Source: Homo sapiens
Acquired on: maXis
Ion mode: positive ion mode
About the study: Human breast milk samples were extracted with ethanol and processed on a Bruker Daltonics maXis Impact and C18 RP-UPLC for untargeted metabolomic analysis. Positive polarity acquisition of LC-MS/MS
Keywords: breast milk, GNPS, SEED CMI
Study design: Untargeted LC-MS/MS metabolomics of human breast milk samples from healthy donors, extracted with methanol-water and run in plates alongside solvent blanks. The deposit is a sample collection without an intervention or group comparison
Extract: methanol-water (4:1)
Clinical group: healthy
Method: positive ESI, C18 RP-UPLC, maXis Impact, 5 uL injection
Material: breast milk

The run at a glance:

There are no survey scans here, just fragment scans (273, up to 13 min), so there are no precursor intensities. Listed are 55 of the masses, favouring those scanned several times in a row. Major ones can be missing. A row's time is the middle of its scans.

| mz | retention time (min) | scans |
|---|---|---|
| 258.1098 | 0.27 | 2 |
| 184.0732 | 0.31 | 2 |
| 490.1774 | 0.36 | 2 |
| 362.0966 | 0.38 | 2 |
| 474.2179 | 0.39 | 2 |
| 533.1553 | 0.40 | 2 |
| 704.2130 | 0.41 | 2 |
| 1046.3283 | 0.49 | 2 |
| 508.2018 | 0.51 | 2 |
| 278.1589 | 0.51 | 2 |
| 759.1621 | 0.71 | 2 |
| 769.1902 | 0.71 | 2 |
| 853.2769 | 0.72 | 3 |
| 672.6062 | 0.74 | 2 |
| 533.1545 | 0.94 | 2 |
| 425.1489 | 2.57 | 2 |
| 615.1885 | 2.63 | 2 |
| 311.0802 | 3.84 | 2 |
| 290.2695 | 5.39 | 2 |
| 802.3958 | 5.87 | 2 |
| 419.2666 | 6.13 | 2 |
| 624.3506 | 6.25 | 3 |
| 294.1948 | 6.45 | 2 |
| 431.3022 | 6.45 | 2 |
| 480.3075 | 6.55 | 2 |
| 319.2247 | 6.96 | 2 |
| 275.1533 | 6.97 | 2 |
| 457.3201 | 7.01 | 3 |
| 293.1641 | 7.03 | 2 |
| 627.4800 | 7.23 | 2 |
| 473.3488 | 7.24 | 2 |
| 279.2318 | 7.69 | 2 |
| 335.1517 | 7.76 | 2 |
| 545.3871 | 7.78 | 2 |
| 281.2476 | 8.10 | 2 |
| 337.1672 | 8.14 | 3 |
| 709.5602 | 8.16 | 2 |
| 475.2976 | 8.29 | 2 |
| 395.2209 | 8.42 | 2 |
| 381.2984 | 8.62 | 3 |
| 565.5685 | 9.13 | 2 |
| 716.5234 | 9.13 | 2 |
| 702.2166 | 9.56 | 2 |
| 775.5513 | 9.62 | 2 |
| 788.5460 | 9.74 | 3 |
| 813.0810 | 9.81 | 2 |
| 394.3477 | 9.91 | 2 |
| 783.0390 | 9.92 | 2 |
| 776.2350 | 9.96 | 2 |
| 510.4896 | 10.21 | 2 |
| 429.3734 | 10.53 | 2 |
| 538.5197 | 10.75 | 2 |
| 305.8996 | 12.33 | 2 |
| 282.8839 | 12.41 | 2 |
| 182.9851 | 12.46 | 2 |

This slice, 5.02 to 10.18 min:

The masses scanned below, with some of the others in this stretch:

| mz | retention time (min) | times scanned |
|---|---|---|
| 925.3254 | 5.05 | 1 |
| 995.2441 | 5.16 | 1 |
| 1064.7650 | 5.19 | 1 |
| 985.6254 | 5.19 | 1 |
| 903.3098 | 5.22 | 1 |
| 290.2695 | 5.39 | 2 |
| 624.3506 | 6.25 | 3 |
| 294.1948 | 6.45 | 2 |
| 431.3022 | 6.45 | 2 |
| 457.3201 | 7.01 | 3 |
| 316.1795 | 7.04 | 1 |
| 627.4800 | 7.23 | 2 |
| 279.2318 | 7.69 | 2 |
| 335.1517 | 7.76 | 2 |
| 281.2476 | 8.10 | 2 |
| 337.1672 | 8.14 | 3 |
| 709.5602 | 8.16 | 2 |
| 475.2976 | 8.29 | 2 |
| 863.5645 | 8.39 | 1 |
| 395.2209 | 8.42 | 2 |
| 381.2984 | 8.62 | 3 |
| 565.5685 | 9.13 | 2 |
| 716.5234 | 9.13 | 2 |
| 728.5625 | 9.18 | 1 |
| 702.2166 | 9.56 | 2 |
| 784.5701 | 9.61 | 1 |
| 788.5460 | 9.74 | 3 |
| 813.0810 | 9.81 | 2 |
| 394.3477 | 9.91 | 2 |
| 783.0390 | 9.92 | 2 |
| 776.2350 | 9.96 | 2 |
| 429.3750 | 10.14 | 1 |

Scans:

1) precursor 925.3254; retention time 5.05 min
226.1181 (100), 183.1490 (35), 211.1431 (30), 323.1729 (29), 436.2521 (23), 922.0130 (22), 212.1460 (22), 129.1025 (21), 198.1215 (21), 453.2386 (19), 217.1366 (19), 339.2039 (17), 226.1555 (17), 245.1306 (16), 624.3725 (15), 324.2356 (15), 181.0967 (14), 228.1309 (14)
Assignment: By mass alone: 129.1025 C6H13N2O+. No confident formula. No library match.

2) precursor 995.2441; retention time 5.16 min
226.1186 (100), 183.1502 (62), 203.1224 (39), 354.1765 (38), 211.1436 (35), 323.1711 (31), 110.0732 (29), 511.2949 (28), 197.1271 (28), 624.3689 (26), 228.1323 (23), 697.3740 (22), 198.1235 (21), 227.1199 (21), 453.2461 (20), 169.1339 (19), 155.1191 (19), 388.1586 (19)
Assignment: By mass alone: 169.1339 C9H17N2O+. No confident formula. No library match.

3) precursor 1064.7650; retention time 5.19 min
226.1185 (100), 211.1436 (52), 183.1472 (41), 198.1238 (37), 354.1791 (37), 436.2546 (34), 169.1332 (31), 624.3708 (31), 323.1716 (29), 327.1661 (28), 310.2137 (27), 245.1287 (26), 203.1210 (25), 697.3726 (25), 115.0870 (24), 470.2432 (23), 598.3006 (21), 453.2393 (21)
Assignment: By mass alone: 115.0870 C5H11N2O+. No confident formula. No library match.

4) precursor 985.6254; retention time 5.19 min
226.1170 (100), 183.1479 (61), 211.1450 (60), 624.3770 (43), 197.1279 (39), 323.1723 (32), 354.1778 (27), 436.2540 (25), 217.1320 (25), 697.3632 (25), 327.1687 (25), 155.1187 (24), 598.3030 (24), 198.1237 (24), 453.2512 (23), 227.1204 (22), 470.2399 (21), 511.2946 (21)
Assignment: By mass alone: 155.1187 C8H15N2O+. No confident formula. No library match.

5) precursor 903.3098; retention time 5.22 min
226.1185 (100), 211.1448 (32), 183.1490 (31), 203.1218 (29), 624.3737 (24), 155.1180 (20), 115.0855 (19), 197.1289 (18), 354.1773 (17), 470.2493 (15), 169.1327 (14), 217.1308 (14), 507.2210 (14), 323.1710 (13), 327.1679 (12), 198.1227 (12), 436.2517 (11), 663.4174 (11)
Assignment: By mass alone: 155.1180 C8H15N2O+. No confident formula. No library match.

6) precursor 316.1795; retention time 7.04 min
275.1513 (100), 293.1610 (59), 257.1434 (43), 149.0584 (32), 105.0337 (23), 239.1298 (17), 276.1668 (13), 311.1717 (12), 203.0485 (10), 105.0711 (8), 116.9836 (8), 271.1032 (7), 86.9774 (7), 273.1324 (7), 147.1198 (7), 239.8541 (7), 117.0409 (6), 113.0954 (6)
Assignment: No confident formula. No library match.

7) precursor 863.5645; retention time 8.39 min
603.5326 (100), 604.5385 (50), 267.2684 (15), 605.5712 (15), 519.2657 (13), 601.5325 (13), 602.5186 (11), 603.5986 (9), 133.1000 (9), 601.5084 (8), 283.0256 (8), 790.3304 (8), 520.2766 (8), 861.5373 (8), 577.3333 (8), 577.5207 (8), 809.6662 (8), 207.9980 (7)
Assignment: Likely formula C45H83O13P ([M+H]+, ion C45H84O13P+). (p = 0.80).
Annotated peaks: 603.5326 C39H71O4+; 577.5207 C37H69O4+; 577.3333 C25H54O12P+; 267.2684 C18H35O+

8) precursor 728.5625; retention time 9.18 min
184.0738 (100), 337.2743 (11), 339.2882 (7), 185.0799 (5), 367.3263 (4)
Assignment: Tentative composition C41H79NO7P+. (p = 0.87). Likely class: Glycerophospholipids. This scan alone may not settle the call.
Annotated peaks: 339.2882 C21H39O3+; 337.2743 C21H37O3+; 184.0738 C5H15NO4P+

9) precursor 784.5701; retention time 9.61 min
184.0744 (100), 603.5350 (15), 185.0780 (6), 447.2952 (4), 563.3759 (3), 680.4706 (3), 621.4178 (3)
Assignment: [M]+ of C44H83NO6PS; a weak lead is arachidonoyl monothiophosphatidylcholine, CCCCCC=CCC=CCC=CCC=CCCCC(=O)SC(COCCCCCCCCCCCCCCCC)COP(=O)(O)OCC[N+](C)(C)C or something close to it. This scan alone may not settle the call. (p = 0.63).
Annotated peaks: 447.2952 C27H43O3S+; 184.0744 C5H15NO4P+

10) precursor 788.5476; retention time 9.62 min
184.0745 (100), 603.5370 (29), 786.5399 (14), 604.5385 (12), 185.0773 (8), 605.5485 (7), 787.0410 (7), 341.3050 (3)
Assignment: Ion formula C42H79NO10P+; adduct and structure open. This scan alone may not settle the call.

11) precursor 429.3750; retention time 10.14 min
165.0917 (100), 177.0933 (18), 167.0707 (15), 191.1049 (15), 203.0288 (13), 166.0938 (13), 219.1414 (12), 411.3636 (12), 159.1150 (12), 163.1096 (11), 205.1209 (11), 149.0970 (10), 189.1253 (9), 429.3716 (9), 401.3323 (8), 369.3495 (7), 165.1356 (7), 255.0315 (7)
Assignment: Ion formula C29H49O2+; adduct and structure open. This scan alone may not settle the call.

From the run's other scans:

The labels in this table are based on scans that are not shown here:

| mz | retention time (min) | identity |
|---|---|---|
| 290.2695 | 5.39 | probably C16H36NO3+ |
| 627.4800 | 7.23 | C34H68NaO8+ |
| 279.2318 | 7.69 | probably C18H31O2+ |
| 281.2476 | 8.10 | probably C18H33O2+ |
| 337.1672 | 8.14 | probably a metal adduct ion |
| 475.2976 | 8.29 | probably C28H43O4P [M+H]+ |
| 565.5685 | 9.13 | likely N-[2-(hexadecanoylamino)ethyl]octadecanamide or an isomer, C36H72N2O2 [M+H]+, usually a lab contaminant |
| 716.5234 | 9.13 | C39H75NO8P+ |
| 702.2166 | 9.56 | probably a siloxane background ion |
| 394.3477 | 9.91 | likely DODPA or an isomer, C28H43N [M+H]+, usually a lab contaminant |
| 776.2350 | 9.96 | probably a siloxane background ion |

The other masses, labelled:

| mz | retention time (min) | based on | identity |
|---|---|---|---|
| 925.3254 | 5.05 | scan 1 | unknown |
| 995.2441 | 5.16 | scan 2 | unknown |
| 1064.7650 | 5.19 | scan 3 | unknown |
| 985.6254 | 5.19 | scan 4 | unknown |
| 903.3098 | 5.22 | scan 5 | unknown |
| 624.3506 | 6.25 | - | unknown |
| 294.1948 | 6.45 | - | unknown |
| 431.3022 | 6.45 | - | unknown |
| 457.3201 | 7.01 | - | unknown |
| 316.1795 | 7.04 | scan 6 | unknown |
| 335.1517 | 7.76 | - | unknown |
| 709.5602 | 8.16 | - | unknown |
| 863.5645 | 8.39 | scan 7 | probably C45H83O13P [M+H]+ |
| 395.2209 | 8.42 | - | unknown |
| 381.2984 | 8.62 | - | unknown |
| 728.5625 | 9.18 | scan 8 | tentatively C41H79NO7P+ |
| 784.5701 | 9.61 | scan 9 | tentatively arachidonoyl monothiophosphatidylcholine or an isomer, C44H83NO6PS [M]+ |
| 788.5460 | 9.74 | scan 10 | probably C42H79NO10P+ |
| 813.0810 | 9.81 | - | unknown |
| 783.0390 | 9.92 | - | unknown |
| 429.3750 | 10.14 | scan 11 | probably C29H49O2+ |